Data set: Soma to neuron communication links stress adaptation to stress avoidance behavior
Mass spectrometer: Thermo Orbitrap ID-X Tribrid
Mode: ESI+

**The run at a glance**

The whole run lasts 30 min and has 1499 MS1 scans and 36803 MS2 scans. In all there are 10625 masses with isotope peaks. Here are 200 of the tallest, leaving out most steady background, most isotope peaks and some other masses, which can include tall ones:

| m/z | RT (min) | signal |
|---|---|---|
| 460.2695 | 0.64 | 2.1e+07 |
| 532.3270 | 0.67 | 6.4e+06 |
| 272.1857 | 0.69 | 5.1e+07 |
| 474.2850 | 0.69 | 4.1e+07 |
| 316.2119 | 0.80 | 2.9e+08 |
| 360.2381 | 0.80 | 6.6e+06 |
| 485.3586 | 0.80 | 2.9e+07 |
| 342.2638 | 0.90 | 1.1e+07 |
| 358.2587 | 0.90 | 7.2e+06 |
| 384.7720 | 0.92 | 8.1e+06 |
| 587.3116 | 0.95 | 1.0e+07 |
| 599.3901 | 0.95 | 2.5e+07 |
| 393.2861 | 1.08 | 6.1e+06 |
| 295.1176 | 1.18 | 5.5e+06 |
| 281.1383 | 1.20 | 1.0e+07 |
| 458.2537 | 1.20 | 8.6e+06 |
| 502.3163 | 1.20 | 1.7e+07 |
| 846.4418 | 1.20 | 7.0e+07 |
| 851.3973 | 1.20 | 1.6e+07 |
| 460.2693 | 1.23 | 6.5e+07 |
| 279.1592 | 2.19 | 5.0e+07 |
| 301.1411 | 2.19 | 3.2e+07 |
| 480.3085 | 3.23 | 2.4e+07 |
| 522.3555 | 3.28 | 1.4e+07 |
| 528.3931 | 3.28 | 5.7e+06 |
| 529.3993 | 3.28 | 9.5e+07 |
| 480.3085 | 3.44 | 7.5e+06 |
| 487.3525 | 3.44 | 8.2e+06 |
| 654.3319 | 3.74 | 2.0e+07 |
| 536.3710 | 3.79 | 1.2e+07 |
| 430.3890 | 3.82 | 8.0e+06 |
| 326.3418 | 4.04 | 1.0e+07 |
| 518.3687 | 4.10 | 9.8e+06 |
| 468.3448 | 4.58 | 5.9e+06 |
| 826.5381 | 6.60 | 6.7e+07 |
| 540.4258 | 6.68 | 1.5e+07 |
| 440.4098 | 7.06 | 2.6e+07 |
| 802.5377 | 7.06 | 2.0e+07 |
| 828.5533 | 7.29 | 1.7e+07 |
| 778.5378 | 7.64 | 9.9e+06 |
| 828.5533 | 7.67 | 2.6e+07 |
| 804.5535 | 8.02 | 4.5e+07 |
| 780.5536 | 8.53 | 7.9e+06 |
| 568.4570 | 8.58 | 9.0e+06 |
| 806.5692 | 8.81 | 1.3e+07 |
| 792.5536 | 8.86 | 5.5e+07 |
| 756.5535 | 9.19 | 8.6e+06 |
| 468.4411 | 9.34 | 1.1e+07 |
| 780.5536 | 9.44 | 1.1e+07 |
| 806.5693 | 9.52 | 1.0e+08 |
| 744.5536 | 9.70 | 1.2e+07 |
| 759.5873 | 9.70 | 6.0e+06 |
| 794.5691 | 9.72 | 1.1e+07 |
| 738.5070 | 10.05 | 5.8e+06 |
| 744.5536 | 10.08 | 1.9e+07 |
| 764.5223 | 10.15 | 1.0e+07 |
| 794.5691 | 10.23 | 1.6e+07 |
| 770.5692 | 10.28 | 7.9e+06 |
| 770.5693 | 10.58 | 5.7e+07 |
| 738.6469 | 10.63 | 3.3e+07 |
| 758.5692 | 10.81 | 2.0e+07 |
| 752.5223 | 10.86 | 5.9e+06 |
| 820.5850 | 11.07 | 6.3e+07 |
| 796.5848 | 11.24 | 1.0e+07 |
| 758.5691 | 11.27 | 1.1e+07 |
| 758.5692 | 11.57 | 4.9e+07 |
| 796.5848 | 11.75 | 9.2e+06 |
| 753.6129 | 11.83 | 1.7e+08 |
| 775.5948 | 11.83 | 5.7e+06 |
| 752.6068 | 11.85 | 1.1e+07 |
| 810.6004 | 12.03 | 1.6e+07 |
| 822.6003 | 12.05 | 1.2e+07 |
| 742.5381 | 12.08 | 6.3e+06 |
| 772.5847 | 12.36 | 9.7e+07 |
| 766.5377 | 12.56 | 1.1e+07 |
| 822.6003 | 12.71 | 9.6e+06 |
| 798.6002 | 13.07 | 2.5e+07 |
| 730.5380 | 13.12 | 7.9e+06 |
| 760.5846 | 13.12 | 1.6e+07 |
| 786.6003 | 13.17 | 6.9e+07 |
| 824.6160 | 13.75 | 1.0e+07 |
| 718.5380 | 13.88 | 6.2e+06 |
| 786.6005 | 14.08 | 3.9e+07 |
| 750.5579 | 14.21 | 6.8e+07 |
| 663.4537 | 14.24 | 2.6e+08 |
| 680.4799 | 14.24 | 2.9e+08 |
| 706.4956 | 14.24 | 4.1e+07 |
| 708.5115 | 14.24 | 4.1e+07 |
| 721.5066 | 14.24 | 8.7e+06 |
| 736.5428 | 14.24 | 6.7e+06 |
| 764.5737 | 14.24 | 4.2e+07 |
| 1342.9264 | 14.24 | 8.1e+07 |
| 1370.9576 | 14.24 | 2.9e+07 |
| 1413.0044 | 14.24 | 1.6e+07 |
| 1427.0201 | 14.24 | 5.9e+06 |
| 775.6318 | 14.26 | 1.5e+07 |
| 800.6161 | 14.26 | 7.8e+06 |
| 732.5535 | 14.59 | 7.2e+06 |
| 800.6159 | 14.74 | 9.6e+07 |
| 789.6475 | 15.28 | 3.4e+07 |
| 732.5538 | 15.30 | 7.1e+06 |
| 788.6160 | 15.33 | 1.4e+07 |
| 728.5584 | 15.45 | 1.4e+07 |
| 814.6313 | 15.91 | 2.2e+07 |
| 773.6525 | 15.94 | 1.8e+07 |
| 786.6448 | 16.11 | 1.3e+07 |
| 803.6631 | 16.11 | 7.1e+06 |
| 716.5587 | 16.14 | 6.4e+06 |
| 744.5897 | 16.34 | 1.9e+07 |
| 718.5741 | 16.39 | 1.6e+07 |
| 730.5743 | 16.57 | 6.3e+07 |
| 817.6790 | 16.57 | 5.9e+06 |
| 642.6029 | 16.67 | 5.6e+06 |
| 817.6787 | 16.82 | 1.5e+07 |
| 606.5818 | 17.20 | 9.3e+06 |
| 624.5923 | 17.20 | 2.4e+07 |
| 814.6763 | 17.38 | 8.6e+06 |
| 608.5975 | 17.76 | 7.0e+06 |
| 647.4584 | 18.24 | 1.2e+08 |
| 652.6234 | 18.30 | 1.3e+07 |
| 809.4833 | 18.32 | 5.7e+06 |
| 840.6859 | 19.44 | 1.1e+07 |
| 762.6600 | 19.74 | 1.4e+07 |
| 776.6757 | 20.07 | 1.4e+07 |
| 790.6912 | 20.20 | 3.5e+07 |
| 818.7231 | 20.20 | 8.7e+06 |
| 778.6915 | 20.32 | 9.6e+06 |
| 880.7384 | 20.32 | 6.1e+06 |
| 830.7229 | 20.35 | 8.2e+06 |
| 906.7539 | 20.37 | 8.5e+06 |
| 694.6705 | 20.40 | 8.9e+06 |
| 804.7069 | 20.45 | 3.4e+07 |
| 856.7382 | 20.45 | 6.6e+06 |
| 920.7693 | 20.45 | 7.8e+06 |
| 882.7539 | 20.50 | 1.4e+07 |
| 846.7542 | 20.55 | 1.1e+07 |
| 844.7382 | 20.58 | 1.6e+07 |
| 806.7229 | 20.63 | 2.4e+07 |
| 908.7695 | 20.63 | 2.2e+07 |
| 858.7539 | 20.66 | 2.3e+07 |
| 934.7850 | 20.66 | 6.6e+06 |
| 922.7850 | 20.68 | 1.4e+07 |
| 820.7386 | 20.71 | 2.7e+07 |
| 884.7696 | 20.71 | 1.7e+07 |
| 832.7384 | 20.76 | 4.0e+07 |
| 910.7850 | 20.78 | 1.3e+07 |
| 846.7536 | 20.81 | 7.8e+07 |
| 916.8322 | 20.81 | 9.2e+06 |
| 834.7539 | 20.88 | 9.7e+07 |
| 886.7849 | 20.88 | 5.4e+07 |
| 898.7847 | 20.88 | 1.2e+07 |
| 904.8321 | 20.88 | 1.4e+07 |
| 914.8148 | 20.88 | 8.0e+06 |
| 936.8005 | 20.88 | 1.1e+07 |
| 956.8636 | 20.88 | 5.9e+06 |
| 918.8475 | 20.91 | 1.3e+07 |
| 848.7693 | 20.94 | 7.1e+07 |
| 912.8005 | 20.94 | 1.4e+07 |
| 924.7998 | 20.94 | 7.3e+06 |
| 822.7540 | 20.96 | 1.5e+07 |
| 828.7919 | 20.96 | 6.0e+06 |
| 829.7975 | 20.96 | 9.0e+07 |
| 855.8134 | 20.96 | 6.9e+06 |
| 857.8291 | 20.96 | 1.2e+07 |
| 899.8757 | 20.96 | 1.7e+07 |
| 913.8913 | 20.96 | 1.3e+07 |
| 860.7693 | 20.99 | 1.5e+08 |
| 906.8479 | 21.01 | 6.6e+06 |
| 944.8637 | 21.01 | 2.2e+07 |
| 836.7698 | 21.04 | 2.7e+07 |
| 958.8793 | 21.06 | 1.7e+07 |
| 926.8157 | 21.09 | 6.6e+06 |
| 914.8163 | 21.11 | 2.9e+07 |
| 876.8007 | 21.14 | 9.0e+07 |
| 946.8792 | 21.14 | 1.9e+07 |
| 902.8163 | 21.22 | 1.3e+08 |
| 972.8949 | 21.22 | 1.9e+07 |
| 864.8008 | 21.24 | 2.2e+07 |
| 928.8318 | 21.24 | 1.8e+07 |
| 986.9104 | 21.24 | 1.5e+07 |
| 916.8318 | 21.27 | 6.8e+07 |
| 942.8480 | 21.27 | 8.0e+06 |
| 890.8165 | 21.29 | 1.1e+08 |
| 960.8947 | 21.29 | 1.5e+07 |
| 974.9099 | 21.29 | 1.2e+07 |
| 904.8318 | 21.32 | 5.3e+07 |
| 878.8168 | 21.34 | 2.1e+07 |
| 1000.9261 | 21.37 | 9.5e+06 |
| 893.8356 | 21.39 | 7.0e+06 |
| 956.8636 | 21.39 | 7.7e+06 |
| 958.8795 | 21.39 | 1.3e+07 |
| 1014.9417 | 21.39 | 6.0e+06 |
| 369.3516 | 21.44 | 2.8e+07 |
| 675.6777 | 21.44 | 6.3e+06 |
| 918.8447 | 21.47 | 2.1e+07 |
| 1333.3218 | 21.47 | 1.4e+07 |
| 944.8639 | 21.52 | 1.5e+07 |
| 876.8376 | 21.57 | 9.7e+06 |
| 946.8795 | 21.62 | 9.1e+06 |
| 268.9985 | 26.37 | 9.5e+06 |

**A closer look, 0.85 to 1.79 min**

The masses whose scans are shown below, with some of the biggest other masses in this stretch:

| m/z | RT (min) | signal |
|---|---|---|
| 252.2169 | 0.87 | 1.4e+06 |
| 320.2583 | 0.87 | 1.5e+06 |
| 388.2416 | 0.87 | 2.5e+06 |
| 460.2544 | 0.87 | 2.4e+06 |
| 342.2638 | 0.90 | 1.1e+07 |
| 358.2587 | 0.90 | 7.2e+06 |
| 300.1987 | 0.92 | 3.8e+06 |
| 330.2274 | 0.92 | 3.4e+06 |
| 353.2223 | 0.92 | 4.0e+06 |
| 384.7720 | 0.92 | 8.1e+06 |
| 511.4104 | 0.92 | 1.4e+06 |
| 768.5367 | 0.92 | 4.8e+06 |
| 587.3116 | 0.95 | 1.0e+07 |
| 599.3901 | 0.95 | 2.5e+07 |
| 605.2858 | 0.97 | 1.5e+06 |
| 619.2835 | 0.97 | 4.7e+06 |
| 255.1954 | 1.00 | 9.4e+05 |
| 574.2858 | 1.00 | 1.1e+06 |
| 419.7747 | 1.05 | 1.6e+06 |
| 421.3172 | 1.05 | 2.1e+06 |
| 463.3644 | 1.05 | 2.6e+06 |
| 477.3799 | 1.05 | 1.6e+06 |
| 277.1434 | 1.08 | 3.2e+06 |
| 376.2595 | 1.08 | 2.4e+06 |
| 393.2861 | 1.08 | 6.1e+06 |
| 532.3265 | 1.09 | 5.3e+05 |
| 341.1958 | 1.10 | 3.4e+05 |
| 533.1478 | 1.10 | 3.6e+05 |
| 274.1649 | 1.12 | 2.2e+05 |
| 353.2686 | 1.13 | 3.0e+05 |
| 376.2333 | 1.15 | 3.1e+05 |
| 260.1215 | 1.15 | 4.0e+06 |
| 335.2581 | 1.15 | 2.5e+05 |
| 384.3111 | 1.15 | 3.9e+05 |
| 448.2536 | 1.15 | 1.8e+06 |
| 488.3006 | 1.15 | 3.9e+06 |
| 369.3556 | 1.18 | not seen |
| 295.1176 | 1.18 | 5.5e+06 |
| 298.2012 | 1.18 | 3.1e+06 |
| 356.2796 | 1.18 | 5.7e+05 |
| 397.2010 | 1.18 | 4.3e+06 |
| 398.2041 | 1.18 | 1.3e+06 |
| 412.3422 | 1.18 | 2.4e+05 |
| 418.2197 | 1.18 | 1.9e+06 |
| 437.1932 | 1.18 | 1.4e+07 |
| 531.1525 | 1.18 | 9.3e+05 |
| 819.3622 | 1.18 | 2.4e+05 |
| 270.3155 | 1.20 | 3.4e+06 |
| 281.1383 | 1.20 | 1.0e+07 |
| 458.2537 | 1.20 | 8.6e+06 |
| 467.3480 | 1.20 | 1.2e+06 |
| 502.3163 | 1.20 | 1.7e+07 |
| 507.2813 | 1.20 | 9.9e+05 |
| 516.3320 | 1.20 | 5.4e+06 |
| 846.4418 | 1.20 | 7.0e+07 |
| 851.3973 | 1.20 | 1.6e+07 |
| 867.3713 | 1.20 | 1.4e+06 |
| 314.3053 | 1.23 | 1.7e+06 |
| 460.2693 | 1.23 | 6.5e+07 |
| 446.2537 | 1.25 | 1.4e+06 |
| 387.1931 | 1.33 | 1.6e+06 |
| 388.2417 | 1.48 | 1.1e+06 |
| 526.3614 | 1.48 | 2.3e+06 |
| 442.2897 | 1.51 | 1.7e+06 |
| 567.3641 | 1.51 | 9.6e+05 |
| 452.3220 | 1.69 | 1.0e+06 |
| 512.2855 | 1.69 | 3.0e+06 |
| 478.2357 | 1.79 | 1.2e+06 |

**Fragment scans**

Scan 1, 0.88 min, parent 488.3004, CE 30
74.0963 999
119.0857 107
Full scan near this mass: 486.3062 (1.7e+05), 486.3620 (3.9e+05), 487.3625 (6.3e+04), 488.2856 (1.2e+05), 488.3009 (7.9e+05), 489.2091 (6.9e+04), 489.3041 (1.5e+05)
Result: Tentative composition C28H42NO6+. This scan alone may not settle the call. Confidence 0.83.
Peak formulas, by exact mass:
- m/z 119.0857 C9H11+
- m/z 74.0963 C4H12N+

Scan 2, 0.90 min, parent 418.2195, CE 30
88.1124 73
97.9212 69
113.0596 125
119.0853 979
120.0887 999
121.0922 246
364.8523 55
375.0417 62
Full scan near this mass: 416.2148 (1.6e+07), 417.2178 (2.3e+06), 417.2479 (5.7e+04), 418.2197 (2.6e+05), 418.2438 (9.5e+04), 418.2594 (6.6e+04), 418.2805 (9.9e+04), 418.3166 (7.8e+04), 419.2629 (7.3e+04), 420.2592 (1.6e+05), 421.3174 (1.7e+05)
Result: By mass alone: 119.0853 C9H11+, 113.0596 C6H9O2+. The spectrum may be mixed.

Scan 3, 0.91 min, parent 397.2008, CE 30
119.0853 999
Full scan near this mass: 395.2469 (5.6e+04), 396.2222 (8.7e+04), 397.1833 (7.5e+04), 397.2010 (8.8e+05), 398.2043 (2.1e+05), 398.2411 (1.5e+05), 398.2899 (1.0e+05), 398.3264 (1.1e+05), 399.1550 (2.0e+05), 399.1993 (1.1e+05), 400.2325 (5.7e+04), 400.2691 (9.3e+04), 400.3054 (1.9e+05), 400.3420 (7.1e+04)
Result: Ion formula C24H29O5+; adduct and structure open. This scan alone may not settle the call. Confidence 0.94.
Chance of each structure for C24H30O6 [M+H-H2O]+:
- Dimethyldibenzylidene sorbitol, Cc1ccc(C2OC3COC(c4ccc(C)c(C)c4)OC3C(C(O)CO)O2)cc1C, p=0.17
- Cc1ccc(C)c(C2OC3COC(c4cc(C)ccc4C)OC3C(C(O)CO)O2)c1, p=0.06
- other, p=0.77
Peak formulas, by exact mass:
- m/z 119.0853 C9H11+

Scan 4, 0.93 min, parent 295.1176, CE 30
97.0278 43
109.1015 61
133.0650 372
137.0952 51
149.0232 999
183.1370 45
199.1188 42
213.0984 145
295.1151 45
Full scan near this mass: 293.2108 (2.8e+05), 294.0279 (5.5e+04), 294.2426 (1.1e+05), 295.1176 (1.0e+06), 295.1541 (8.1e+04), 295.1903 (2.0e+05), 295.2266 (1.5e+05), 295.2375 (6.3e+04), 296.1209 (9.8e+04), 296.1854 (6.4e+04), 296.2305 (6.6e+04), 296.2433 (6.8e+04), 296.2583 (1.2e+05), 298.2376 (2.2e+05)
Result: Tentative composition C15H19O6+. Confidence 0.83.
Peak formulas, by exact mass:
- m/z 295.1151 precursor
- m/z 149.0232 C8H5O3+
- m/z 137.0952 C9H13O+
- m/z 133.0650 C9H9O+
- m/z 109.1015 C8H13+
- m/z 97.0278 C5H5O2+

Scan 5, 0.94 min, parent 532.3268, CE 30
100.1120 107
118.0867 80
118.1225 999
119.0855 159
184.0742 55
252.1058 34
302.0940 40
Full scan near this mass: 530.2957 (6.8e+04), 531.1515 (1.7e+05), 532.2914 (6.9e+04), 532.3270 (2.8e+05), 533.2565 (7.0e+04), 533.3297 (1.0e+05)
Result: Tentative composition C30H46NO7+. This ion alone may not settle the call. Confidence 0.71.
Peak formulas, by exact mass:
- m/z 119.0855 C9H11+
- m/z 118.1225 C6H16NO+
- m/z 118.0867 C5H12NO2+
- m/z 100.1120 C6H14N+

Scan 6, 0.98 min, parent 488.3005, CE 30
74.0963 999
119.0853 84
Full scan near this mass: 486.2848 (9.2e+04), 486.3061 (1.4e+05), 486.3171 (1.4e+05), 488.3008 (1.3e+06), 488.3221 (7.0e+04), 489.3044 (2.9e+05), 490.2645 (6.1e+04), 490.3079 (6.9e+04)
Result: Tentative composition C28H42NO6+. This scan alone may not settle the call. Confidence 0.79.
Peak formulas, by exact mass:
- m/z 119.0853 C9H11+
- m/z 74.0963 C4H12N+

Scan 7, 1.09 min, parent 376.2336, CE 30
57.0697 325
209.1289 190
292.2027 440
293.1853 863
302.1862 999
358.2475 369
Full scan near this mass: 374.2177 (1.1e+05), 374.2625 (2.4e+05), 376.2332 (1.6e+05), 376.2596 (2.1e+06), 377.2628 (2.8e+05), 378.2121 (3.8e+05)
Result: Tentative composition C18H34NO7+. This scan alone may not settle the call. The spectrum may be mixed.

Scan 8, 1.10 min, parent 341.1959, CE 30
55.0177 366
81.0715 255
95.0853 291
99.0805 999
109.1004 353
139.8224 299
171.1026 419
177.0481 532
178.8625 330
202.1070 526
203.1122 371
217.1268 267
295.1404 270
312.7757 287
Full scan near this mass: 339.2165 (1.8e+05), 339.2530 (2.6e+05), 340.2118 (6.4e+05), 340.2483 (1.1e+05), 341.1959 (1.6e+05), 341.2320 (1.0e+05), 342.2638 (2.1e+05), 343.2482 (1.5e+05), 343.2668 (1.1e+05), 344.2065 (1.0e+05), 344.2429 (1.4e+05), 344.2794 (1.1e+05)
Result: Tentative composition C18H29O6+. This scan alone may not settle the call. Much of the strong signal is not assigned to this ion.

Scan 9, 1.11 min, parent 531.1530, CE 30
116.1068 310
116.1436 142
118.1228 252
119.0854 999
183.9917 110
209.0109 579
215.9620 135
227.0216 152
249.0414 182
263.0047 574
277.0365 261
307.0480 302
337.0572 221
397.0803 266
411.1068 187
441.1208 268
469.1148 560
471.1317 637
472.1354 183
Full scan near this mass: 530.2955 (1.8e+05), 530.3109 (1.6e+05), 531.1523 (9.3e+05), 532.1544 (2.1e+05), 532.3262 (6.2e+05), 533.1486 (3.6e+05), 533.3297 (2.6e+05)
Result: Mass differences fit C2H4O2 to 471.1317. By mass alone: 119.0854 C9H11+, 118.1228 C6H16NO+, 116.1436 C7H18N+, 116.1068 C6H14NO+.

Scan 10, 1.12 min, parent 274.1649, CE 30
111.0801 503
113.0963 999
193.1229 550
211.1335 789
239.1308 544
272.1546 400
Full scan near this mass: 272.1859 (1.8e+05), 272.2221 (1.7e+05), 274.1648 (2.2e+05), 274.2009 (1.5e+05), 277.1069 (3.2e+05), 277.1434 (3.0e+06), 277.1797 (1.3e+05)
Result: Tentative composition C13H24NO5+. Confidence 0.59.
Peak formulas, by exact mass:
- m/z 211.1335 C12H19O3+ (CH5NO2 lost)
- m/z 193.1229 C12H17O2+
- m/z 113.0963 C7H13O+
- m/z 111.0801 C7H11O+

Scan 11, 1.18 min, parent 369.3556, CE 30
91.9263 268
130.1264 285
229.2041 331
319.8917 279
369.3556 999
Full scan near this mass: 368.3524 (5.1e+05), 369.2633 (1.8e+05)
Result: Tentative composition C23H46NO2+. What was isolated is the M+1 isotope of that ion.

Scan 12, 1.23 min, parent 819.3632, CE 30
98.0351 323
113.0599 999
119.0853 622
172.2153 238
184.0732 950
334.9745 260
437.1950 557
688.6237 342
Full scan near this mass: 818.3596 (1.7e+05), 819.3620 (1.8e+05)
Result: By mass alone: 119.0853 C9H11+, 113.0599 C6H9O2+, 98.0351 C3H4N3O+.

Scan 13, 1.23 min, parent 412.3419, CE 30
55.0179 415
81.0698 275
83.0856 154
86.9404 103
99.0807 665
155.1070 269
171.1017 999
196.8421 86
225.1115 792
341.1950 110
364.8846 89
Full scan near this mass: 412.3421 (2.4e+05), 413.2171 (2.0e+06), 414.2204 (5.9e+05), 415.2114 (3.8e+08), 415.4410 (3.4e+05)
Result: Tentative composition C24H46NO4+. This scan alone may not settle the call. Confidence 0.71.
Peak formulas, by exact mass:
- m/z 225.1115 C12H17O4+
- m/z 171.1017 C9H15O3+
- m/z 155.1070 C9H15O2+
- m/z 99.0807 C6H11O+
- m/z 83.0856 C6H11+
- m/z 81.0698 C6H9+
- m/z 55.0179 C3H3O+

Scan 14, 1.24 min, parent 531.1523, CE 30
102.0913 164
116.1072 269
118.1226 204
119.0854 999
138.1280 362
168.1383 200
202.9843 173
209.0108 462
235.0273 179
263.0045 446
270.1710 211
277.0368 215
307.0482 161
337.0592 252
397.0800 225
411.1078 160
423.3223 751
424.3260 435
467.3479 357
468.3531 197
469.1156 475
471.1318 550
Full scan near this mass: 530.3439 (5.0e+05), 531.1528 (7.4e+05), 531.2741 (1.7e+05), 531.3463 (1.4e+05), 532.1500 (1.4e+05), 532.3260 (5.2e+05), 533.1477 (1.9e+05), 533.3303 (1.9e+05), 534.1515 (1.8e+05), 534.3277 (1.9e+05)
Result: By mass alone: 168.1383 C10H18NO+, 138.1280 C9H16N+, 119.0854 C9H11+, 118.1226 C6H16NO+, 116.1072 C6H14NO+, 102.0913 C5H12NO+.

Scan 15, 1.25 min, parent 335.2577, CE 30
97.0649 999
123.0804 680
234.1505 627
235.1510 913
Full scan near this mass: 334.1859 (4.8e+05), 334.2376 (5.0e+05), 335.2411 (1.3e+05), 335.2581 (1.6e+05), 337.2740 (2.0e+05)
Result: Tentative composition C21H35O3+. Confidence 0.54.
Chance of each structure for C21H34O3 [M+H]+:
- CC(C)C1CCC(C)C2OC(C)(CCCC3=CC(=O)CCC3)OC12, p=0.09
- CC1CCC2C(C)(CCC3C2(C)CCC2(OCCO2)C3(C)C)C1=O, p=0.03
- other, p=0.88
Peak formulas, by exact mass:
- m/z 123.0804 C8H11O+
- m/z 97.0649 C6H9O+

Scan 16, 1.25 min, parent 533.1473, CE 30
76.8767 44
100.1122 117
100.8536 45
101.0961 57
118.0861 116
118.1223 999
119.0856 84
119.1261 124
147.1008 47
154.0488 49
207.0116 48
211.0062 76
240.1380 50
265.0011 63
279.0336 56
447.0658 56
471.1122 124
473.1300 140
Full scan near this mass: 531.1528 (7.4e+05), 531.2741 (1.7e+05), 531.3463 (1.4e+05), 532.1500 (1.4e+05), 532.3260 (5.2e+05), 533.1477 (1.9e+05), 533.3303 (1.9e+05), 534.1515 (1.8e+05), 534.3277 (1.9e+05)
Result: By mass alone: 119.0856 C9H11+, 118.1223 C6H16NO+, 118.0861 C5H12NO2+, 101.0961 C6H13O+, 100.1122 C6H14N+. The spectrum may be mixed.

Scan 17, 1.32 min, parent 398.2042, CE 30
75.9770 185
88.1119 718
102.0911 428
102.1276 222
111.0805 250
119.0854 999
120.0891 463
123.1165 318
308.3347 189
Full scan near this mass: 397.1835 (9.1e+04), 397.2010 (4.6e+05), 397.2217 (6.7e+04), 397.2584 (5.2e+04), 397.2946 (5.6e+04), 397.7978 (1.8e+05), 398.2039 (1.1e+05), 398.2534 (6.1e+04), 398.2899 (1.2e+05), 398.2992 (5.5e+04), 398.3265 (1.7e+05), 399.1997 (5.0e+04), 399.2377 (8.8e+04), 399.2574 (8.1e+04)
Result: Ion formula C24H29O5+; adduct and structure open. What was isolated is the M+1 isotope of that ion. The spectrum may be mixed.

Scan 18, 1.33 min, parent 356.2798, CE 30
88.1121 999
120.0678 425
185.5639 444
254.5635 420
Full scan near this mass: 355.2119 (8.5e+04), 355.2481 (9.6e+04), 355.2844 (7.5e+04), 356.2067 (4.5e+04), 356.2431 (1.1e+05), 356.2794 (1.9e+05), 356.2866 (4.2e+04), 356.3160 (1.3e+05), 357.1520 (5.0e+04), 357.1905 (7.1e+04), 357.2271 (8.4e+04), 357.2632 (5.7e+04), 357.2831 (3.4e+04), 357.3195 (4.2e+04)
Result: Ion formula C20H38NO4+; adduct and structure open. This scan alone may not settle the call. Much of the strong signal is not assigned to this ion. The spectrum may be mixed.

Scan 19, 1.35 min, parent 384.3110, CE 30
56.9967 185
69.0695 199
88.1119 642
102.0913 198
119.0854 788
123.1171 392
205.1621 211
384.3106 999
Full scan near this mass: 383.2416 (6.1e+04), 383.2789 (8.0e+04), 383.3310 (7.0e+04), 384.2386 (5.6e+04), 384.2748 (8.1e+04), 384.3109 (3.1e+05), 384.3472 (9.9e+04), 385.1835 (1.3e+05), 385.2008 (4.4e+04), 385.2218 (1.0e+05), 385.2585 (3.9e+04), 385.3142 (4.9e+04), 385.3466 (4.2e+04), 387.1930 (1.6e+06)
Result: Tentative composition C22H42NO4+. This scan alone may not settle the call. Confidence 0.88. The spectrum may be mixed.
Peak formulas, by exact mass:
- m/z 384.3106 precursor
- m/z 123.1171 C9H15+
- m/z 119.0854 C9H11+
- m/z 102.0913 C5H12NO+
- m/z 88.1119 C5H14N+
- m/z 69.0695 C5H9+
- m/z 56.9967 C2HO2+

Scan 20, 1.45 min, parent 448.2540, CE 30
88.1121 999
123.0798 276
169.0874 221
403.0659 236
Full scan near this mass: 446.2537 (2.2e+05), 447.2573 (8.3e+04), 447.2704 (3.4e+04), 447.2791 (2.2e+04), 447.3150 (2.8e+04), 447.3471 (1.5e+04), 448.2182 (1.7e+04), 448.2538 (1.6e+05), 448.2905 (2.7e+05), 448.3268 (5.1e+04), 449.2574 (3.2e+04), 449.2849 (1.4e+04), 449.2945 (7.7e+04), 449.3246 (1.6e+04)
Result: Tentative composition C21H38NO9+. This ion alone may not settle the call. Confidence 0.70. The spectrum may be mixed.
Peak formulas, by exact mass:
- m/z 169.0874 C12H11N+•
- m/z 123.0798 C8H11O+
- m/z 88.1121 C5H14N+

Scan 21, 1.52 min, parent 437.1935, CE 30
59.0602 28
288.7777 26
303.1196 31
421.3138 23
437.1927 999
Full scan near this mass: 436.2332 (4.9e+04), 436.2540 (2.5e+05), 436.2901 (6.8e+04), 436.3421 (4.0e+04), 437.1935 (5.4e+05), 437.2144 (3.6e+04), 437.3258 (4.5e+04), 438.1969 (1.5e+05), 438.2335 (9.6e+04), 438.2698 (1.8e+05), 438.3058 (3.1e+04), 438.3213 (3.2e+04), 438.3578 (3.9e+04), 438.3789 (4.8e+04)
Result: Tentative composition C24H30NaO6+. This scan alone may not settle the call.

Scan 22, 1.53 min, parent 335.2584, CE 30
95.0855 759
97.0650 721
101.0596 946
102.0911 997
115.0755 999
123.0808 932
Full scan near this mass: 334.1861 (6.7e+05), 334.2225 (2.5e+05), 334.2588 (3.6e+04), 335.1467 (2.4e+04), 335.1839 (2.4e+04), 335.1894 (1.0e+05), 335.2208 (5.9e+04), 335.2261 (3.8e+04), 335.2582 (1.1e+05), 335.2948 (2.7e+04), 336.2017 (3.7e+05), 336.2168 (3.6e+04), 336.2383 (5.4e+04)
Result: Tentative composition C21H35O3+. This scan alone may not settle the call. Confidence 0.71. The spectrum may be mixed.
Chance of each structure for C21H34O3 [M+H]+:
- [dicyclohexyl(oxolan-2-yl)methyl] 2-methylprop-2-enoate, C=C(C)C(=O)OC(C1CCCCC1)(C1CCCCC1)C1CCCO1, p=0.11
- other, p=0.89
Peak formulas, by exact mass:
- m/z 123.0808 C8H11O+
- m/z 115.0755 C6H11O2+
- m/z 101.0596 C5H9O2+
- m/z 97.0650 C6H9O+
- m/z 95.0855 C7H11+

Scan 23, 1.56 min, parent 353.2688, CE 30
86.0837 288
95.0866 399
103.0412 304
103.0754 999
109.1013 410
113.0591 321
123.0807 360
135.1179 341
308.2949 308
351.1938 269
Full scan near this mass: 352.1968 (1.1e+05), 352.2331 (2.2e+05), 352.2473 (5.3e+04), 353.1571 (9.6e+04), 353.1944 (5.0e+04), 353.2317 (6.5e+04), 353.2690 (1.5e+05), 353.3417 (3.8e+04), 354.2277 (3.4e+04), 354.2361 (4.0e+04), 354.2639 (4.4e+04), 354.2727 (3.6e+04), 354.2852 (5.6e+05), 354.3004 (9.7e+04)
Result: Tentative composition C21H37O4+. This scan alone may not settle the call. Confidence 0.71. The spectrum may be mixed.
Peak formulas, by exact mass:
- m/z 123.0807 C8H11O+
- m/z 113.0591 C6H9O2+
- m/z 109.1013 C8H13+
- m/z 103.0754 C5H11O2+

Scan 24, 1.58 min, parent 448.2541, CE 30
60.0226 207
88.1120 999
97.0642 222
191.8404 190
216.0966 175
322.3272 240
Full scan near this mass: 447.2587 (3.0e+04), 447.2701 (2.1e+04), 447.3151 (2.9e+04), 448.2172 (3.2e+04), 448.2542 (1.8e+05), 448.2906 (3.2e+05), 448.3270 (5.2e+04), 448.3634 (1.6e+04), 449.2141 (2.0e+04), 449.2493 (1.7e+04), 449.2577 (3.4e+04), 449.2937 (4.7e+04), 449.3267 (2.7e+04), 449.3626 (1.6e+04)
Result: Tentative composition C21H38NO9+. This ion alone may not settle the call. Confidence 0.77. The spectrum may be mixed.
Peak formulas, by exact mass:
- m/z 97.0642 C6H9O+
- m/z 88.1120 C5H14N+

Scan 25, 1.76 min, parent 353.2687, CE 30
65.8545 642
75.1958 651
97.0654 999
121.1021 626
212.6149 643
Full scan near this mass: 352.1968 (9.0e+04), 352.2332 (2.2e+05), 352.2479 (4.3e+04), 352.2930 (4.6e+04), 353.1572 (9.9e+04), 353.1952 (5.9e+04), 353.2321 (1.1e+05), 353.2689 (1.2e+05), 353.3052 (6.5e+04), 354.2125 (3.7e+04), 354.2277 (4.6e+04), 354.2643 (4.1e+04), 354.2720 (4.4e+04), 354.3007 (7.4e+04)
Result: Tentative composition C21H37O4+. This scan alone may not settle the call. The spectrum may be mixed.

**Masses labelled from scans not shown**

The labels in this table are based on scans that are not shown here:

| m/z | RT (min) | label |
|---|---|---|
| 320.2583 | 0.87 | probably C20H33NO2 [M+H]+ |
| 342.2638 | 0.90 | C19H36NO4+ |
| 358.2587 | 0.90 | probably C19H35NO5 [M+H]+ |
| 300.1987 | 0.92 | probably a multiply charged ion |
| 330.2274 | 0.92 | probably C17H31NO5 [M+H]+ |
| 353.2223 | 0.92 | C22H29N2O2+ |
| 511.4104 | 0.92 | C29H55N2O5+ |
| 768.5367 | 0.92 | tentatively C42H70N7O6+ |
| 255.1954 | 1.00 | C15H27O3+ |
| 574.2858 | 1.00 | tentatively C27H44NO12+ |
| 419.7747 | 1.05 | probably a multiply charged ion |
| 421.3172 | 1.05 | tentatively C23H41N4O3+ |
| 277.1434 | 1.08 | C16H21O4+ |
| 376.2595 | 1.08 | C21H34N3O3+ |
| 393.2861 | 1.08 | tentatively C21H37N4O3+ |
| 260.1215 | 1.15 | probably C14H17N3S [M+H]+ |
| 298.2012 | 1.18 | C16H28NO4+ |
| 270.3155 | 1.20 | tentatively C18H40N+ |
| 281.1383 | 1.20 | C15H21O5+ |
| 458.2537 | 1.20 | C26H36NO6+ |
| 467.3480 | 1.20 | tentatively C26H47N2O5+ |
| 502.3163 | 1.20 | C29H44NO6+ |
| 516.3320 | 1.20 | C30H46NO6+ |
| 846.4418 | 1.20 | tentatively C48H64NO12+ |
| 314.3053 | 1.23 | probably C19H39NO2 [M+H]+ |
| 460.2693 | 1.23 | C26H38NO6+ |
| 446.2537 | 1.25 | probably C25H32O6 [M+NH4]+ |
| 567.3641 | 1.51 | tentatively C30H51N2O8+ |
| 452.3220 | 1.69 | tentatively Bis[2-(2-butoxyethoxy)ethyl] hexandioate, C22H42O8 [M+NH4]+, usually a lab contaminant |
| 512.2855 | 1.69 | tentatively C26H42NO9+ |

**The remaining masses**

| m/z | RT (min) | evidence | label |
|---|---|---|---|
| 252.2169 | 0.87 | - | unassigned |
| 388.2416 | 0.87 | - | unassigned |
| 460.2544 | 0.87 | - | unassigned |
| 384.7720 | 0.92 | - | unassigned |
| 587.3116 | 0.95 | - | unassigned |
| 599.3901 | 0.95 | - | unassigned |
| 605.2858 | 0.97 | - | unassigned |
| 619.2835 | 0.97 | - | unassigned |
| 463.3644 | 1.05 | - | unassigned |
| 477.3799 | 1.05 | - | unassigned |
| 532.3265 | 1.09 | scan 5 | tentatively C30H46NO7+ |
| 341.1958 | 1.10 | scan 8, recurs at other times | tentatively C18H29O6+ (the spectrum may be mixed) (perhaps background, or a peak's tail) |
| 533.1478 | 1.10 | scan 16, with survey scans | probably an isotope peak of 531.1525 |
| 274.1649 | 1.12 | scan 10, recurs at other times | tentatively C13H24NO5+ (perhaps background, or a peak's tail) |
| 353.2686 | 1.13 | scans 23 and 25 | tentatively C21H37O4+ (the spectrum may be mixed) |
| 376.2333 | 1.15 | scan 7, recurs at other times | tentatively C18H34NO7+ (the spectrum may be mixed) (perhaps background, or a peak's tail) |
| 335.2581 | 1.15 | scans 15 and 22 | tentatively C21H35O3+ |
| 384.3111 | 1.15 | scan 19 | tentatively C22H42NO4+ (the spectrum may be mixed) |
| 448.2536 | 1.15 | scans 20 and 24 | tentatively C21H38NO9+ (the spectrum may be mixed) |
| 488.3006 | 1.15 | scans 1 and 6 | tentatively C28H42NO6+ |
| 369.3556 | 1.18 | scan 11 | perhaps an isotope peak of C23H46NO2+ (not in the survey scan, so doubtful) |
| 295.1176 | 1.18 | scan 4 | tentatively C15H19O6+ |
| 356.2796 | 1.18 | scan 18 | probably C20H38NO4+ (the spectrum may be mixed) |
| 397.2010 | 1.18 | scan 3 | probably C24H29O5+ |
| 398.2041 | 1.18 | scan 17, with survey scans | probably an isotope peak of 397.2010 |
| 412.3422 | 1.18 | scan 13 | tentatively C24H46NO4+ |
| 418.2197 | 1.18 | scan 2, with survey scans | probably an isotope peak of 415.2115 |
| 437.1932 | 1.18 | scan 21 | tentatively C24H30NaO6+, which with 851.3973 and 867.3713 fits [M+Na]+ of C24H30O6 |
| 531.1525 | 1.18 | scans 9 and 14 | unassigned |
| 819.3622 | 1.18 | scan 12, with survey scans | probably an isotope peak of 818.3594 |
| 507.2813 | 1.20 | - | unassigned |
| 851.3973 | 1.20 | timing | probably [2M+Na]+ of the molecule that gives 437.1932 (tentatively C24H30O6) |
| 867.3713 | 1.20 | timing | probably [2M+K]+ of the molecule that gives 437.1932 (tentatively C24H30O6) |
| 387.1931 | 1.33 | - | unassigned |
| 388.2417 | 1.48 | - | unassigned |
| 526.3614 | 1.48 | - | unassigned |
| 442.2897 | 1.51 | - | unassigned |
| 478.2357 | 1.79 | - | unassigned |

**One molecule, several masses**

- At 1.18 min, 3 masses probably come from one molecule, C24H30O6: 437.1932 [M+Na]+, 851.3973 [2M+Na]+ and 867.3713 [2M+K]+.